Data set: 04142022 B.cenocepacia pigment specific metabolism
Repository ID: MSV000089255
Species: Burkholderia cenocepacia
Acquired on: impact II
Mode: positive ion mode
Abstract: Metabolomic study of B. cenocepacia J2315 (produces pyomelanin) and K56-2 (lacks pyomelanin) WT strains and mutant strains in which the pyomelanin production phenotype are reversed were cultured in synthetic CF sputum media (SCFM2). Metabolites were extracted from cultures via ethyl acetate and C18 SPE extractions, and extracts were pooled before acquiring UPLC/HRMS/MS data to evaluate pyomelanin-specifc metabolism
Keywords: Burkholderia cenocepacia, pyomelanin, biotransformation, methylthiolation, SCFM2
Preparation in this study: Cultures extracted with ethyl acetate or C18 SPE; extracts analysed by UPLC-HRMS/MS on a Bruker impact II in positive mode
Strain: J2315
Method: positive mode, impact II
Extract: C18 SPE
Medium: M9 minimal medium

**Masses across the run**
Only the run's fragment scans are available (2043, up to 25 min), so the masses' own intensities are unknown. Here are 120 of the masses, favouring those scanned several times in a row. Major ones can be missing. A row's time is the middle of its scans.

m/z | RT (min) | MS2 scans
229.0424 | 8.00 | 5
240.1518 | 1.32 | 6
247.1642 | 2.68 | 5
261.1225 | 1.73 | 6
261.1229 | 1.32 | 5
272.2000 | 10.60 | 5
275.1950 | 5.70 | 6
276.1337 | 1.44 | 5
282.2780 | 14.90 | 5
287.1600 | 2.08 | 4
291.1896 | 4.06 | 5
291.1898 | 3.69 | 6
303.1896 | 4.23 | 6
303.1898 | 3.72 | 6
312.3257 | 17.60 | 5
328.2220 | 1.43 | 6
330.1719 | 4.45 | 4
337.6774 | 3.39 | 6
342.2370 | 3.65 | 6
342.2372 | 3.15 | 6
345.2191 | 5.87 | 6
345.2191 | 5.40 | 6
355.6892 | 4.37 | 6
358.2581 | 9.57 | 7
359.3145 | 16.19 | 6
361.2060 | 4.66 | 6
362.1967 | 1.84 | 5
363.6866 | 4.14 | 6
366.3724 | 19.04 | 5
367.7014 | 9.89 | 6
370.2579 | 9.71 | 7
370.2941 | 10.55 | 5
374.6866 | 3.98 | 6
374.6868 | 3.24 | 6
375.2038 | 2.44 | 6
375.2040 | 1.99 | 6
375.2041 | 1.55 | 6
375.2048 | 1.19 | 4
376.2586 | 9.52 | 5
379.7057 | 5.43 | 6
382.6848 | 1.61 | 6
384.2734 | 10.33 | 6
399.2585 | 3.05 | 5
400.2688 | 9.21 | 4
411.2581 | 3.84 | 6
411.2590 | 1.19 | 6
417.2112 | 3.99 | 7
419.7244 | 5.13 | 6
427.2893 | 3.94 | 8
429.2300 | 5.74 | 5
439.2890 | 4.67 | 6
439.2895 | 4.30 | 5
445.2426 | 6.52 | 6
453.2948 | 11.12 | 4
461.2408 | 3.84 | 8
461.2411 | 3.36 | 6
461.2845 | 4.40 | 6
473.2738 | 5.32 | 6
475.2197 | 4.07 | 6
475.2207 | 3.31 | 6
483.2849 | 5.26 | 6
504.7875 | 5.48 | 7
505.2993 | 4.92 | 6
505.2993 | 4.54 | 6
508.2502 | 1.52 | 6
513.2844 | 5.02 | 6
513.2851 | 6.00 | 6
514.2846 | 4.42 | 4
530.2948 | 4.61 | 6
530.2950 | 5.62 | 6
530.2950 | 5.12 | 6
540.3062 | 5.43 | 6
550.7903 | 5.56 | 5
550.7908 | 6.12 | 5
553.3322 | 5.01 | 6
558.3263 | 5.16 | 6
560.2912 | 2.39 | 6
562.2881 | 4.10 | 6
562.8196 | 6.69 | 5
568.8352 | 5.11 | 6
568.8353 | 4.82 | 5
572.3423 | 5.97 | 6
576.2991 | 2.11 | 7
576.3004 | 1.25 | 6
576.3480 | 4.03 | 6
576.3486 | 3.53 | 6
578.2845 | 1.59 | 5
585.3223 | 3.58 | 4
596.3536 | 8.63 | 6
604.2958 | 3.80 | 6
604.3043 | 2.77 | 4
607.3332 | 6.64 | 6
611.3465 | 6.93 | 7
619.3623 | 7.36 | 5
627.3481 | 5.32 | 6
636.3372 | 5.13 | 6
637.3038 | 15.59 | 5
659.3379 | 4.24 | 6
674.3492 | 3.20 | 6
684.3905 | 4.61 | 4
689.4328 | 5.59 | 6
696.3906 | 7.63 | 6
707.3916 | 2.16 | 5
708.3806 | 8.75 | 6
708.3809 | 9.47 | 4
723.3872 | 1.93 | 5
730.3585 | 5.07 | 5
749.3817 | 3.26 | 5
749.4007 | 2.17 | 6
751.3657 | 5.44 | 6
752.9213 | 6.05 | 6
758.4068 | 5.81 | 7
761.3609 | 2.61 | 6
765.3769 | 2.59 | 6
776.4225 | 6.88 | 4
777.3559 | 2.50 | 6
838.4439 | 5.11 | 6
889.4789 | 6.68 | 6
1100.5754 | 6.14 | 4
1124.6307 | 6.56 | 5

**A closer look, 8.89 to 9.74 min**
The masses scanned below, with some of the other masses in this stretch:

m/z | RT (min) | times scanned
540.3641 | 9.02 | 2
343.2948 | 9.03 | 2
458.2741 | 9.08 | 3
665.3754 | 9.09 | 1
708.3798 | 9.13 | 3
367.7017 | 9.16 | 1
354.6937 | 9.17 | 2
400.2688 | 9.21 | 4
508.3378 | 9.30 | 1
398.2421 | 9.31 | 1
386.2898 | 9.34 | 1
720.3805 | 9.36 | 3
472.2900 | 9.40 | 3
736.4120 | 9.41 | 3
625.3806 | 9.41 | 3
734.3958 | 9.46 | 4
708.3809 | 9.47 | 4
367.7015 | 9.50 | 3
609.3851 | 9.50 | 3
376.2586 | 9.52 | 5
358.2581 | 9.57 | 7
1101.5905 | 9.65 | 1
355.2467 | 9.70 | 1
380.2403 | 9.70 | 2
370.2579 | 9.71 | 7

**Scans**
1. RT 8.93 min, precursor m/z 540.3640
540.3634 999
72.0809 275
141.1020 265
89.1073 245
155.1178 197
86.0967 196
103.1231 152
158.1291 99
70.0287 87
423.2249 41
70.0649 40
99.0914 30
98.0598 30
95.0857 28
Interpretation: Best ion formula, uncertain: C28H50N3O7+.
Peaks: 70.0287 C3H4NO+; 70.0649 C4H8N+; 72.0809 C4H10N+; 86.0967 C5H12N+; 89.1073 C4H13N2+; 95.0857 C7H11+; 98.0598 C5H8NO+; 99.0914 C5H11N2+; 103.1231 C5H15N2+; 141.1020 C7H13N2O+; 155.1178 C8H15N2O+; 158.1291 C7H16N3O+; 423.2249 C22H33NO7+•; 540.3634 C28H50N3O7+ (precursor)

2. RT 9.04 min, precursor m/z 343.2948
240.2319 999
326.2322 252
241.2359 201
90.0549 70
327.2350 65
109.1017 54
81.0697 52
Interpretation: Composition C19H39N2O3+; not identified further. Class: Carboxylic acids and derivatives.
Peaks: 81.0697 C6H9+; 90.0549 C3H8NO2+; 109.1017 C8H13+; 240.2319 C15H30NO+

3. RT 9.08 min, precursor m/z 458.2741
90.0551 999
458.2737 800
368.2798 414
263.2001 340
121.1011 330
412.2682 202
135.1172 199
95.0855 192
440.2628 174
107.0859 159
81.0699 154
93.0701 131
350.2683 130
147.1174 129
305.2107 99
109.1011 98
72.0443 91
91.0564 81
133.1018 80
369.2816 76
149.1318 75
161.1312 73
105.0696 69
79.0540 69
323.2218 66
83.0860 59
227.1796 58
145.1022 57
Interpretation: Likely formula C23H39NO8 ([M+H]+, ion C23H40NO8+).
Peaks: 72.0443 C3H6NO+; 79.0540 C6H7+; 81.0699 C6H9+; 83.0860 C6H11+; 90.0551 C3H8NO2+; 93.0701 C7H9+; 95.0855 C7H11+; 105.0696 C8H9+; 107.0859 C8H11+; 109.1011 C8H13+; 121.1011 C9H13+; 133.1018 C10H13+; 135.1172 C10H15+; 147.1174 C11H15+; 149.1318 C11H17+; 161.1312 C12H17+; 227.1796 C17H23+; 263.2001 C17H27O2+; 305.2107 C19H29O3+; 323.2218 C19H31O4+; 350.2683 C21H36NO3+; 368.2798 C21H38NO4+ loss of C2H2O4; 412.2682 C22H38NO6+ loss of CH2O2; 440.2628 C23H38NO7+ loss of H2O; 458.2737 C23H40NO8+ (precursor)

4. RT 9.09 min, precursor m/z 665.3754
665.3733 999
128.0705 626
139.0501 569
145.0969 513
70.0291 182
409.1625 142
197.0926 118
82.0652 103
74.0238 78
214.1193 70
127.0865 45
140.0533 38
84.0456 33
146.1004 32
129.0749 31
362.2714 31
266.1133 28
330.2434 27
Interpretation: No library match. No confident formula. Fragments with one fitting formula: 145.0969 C6H13N2O2+, 128.0705 C6H10NO2+, 127.0865 C6H11N2O+, 82.0652 C5H8N+, 74.0238 C2H4NO2+, 70.0291 C3H4NO+.

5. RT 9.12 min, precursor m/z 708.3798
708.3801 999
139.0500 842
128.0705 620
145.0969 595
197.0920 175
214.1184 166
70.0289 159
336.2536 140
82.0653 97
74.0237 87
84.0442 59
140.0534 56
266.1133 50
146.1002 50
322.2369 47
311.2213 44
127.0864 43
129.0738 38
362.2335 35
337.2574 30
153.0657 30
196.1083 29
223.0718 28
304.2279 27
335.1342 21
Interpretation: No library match. No confident formula. Fragments with one fitting formula: 145.0969 C6H13N2O2+, 139.0500 C6H7N2O2+, 128.0705 C6H10NO2+, 84.0442 C4H6NO+, 82.0653 C5H8N+, 74.0237 C2H4NO2+, 70.0289 C3H4NO+.

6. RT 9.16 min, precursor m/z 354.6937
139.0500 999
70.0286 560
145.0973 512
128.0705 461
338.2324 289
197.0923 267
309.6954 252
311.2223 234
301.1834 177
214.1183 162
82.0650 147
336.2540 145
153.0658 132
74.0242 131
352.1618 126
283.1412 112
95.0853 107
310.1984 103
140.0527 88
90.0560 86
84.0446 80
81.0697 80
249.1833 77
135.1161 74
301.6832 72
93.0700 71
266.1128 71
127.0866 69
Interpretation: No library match. No confident formula. Fragments with one fitting formula: 139.0500 C6H7N2O2+, 135.1161 C10H15+, 128.0705 C6H10NO2+, 127.0866 C6H11N2O+, 95.0853 C7H11+, 93.0700 C7H9+, 84.0446 C4H6NO+, 82.0650 C5H8N+, 81.0697 C6H9+, 74.0242 C2H4NO2+, 70.0286 C3H4NO+.

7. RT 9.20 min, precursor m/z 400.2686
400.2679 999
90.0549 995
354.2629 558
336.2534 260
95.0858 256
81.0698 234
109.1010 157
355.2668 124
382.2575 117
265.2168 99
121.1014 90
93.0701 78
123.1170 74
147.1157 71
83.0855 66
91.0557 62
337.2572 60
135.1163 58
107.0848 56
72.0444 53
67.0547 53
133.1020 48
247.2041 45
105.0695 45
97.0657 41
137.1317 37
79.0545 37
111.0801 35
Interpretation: Likely formula C21H37NO6 ([M+H]+, ion C21H38NO6+).
Peaks: 67.0547 C5H7+; 72.0444 C3H6NO+; 81.0698 C6H9+; 83.0855 C6H11+; 90.0549 C3H8NO2+; 93.0701 C7H9+; 95.0858 C7H11+; 105.0695 C8H9+; 107.0848 C8H11+; 109.1010 C8H13+; 121.1014 C9H13+; 123.1170 C9H15+; 135.1163 C10H15+; 147.1157 C11H15+; 247.2041 C17H27O+; 265.2168 C17H29O2+; 336.2534 C20H34NO3+ loss of CH2O2 + H2O; 354.2629 C20H36NO4+ loss of CH2O2; 382.2575 C21H36NO5+ loss of H2O; 400.2679 C21H38NO6+ (precursor)

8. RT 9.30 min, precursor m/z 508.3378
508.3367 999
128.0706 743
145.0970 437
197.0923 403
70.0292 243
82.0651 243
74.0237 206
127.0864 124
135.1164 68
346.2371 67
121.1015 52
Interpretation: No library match. No confident formula. Fragments with one fitting formula: 145.0970 C6H13N2O2+, 135.1164 C10H15+, 128.0706 C6H10NO2+, 121.1015 C9H13+, 82.0651 C5H8N+, 74.0237 C2H4NO2+, 70.0292 C3H4NO+.

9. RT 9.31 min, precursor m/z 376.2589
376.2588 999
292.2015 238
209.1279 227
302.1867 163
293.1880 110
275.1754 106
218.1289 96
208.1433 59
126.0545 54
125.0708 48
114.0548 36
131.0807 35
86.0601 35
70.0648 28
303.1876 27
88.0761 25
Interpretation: [M+H]+ of C21H33N3O3; best candidate, uncertain: CC(C)(C)C(=O)Nc1cc(NC(=O)C(C)(C)C)cc(NC(=O)C(C)(C)C)c1. Class: Benzene and substituted derivatives.
Possible structures for C21H33N3O3 [M+H]+ (probability): 69% CC(C)(C)C(=O)Nc1cc(NC(=O)C(C)(C)C)cc(NC(=O)C(C)(C)C)c1; 31% something else
Peaks: 70.0648 C4H8N+; 86.0601 C4H8NO+; 88.0761 C4H10NO+; 114.0548 C5H8NO2+; 125.0708 C6H9N2O+; 126.0545 C6H8NO2+; 131.0807 C5H11N2O2+; 208.1433 C11H18N3O+; 209.1279 C11H17N2O2+; 218.1289 C12H16N3O+; 275.1754 C16H23N2O2+; 292.2015 C16H26N3O2+ loss of C5H8O; 302.1867 C17H24N3O2+ loss of C4H10O; 376.2588 C21H34N3O3+ (precursor)

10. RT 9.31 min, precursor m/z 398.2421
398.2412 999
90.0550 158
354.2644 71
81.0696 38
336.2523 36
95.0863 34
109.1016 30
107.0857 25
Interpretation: [M+Na]+ of C21H33N3O3; best candidate, uncertain: CC(C)(C)C(=O)Nc1cc(NC(=O)C(C)(C)C)cc(NC(=O)C(C)(C)C)c1. This ion alone may not settle the call.
Peaks: 81.0696 C6H9+; 90.0550 C3H8NO2+; 95.0863 C7H11+; 107.0857 C8H11+; 109.1016 C8H13+; 398.2412 C21H33N3NaO3+ (precursor)

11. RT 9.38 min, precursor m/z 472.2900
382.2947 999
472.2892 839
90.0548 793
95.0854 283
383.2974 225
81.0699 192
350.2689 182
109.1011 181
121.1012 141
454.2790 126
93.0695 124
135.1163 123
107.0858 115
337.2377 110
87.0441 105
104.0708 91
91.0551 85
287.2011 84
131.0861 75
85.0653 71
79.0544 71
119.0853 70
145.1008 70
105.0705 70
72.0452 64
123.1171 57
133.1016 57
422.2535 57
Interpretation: Likely formula C24H41NO8 ([M+H]+, ion C24H42NO8+). Class: Carboxylic acids and derivatives.
Peaks: 72.0452 C3H6NO+; 79.0544 C6H7+; 81.0699 C6H9+; 85.0653 C5H9O+; 87.0441 C4H7O2+; 90.0548 C3H8NO2+; 93.0695 C7H9+; 95.0854 C7H11+; 104.0708 C4H10NO2+; 105.0705 C8H9+; 107.0858 C8H11+; 109.1011 C8H13+; 119.0853 C9H11+; 121.1012 C9H13+; 123.1171 C9H15+; 131.0861 C10H11+; 133.1016 C10H13+; 135.1163 C10H15+; 145.1008 C11H13+; 337.2377 C20H33O4+; 350.2689 C21H36NO3+; 382.2947 C22H40NO4+ loss of C2H2O4; 422.2535 C23H36NO6+; 454.2790 C24H40NO7+ loss of H2O; 472.2892 C24H42NO8+ (precursor)

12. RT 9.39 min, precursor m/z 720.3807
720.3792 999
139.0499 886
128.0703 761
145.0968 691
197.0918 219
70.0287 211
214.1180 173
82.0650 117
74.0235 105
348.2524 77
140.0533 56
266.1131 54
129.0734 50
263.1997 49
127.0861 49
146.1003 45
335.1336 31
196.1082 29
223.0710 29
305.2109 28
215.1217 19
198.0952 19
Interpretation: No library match. No confident formula. Fragments with one fitting formula: 145.0968 C6H13N2O2+, 139.0499 C6H7N2O2+, 82.0650 C5H8N+, 74.0235 C2H4NO2+, 70.0287 C3H4NO+.

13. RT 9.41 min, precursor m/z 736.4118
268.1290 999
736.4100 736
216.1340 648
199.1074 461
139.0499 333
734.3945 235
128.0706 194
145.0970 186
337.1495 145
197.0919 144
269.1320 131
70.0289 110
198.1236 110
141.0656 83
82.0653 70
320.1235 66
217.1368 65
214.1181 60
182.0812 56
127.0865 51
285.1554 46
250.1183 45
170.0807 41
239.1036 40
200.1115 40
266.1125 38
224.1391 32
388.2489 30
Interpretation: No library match. No confident formula. Fragments with one fitting formula: 141.0656 C6H9N2O2+, 139.0499 C6H7N2O2+, 128.0706 C6H10NO2+, 127.0865 C6H11N2O+, 82.0653 C5H8N+, 70.0289 C3H4NO+.

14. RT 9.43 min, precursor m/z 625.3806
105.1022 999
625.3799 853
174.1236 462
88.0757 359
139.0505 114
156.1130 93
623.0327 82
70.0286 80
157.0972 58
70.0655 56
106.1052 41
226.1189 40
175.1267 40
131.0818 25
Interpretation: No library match. No confident formula. Fragments with one fitting formula: 105.1022 C4H13N2O+, 88.0757 C4H10NO+, 70.0655 C4H8N+, 70.0286 C3H4NO+.

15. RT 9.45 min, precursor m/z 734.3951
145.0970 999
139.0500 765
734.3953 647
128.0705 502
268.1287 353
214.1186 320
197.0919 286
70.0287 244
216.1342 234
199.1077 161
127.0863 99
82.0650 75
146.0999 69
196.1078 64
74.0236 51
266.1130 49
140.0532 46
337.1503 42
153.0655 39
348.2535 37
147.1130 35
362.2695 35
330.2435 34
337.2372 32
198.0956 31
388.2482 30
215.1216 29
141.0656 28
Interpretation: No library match. No confident formula. Fragments with one fitting formula: 145.0970 C6H13N2O2+, 139.0500 C6H7N2O2+, 128.0705 C6H10NO2+, 82.0650 C5H8N+, 74.0236 C2H4NO2+, 70.0287 C3H4NO+.

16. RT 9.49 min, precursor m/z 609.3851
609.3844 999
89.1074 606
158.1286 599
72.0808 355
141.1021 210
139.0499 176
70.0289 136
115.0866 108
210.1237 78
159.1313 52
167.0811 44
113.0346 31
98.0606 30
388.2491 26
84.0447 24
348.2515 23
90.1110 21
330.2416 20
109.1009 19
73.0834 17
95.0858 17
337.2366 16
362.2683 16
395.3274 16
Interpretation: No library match. No confident formula. Fragments with one fitting formula: 141.1021 C7H13N2O+, 139.0499 C6H7N2O2+, 115.0866 C5H11N2O+, 89.1074 C4H13N2+, 72.0808 C4H10N+, 70.0289 C3H4NO+.

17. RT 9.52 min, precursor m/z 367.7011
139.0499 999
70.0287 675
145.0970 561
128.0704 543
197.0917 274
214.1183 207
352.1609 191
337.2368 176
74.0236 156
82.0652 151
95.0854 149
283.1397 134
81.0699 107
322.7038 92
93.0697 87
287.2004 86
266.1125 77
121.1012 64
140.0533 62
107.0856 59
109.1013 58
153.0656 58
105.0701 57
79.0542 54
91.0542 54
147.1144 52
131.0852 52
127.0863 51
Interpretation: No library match. No confident formula. Fragments with one fitting formula: 145.0970 C6H13N2O2+, 139.0499 C6H7N2O2+, 131.0852 C10H11+, 121.1012 C9H13+, 109.1013 C8H13+, 107.0856 C8H11+, 105.0701 C8H9+, 95.0854 C7H11+, 93.0697 C7H9+, 91.0542 C7H7+, 82.0652 C5H8N+, 81.0699 C6H9+, 79.0542 C6H7+, 74.0236 C2H4NO2+, 70.0287 C3H4NO+.

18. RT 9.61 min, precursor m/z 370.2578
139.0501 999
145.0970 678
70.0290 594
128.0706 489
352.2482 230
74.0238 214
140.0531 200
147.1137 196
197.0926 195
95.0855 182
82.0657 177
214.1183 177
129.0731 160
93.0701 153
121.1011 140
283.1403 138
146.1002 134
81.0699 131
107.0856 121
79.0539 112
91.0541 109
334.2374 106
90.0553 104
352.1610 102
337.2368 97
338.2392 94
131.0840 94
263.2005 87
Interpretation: Best ion formula, uncertain: C20H36NO5+. A better scan would help confirm this.
Peaks: 70.0290 C3H4NO+; 74.0238 C2H4NO2+; 79.0539 C6H7+; 81.0699 C6H9+; 82.0657 C5H8N+; 90.0553 C3H8NO2+; 91.0541 C7H7+; 93.0701 C7H9+; 95.0855 C7H11+; 107.0856 C8H11+; 121.1011 C9H13+; 128.0706 C6H10NO2+; 263.2005 C17H27O2+; 334.2374 C20H32NO3+ loss of 2 H2O; 352.2482 C20H34NO4+ loss of H2O

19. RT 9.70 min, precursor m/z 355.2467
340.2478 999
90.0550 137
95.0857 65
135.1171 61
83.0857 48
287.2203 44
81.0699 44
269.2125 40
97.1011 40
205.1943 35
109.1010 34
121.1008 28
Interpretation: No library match. No confident formula. Fragments with one fitting formula: 135.1171 C10H15+, 95.0857 C7H11+, 90.0550 C3H8NO2+.

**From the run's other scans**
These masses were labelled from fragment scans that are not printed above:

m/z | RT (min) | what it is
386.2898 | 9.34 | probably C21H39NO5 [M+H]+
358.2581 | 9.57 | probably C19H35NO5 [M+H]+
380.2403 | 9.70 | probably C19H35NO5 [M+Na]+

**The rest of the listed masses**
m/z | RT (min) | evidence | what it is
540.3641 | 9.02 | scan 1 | tentatively C28H50N3O7+
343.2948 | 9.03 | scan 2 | C19H39N2O3+
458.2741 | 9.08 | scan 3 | probably C23H39NO8 [M+H]+
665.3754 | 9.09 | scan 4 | unknown
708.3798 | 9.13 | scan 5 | unknown
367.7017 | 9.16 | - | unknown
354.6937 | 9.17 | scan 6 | unknown
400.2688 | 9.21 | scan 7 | probably C21H37NO6 [M+H]+
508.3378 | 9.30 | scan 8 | unknown
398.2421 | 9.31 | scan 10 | tentatively CC(C)(C)C(=O)Nc1cc(NC(=O)C(C)(C)C)cc(NC(=O)C(C)(C)C)c1, C21H33N3O3 [M+Na]+, usually a lab contaminant
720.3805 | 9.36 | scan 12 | unknown
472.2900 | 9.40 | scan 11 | probably C24H41NO8 [M+H]+
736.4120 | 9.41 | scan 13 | unknown
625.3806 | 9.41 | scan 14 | unknown
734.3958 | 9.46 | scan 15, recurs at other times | unknown (perhaps background, or a peak's tail)
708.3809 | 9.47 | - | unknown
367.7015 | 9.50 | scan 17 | unknown
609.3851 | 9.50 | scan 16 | unknown
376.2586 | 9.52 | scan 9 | tentatively CC(C)(C)C(=O)Nc1cc(NC(=O)C(C)(C)C)cc(NC(=O)C(C)(C)C)c1, C21H33N3O3 [M+H]+, usually a lab contaminant
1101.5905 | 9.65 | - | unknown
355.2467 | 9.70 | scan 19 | unknown
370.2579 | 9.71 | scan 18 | tentatively C20H36NO5+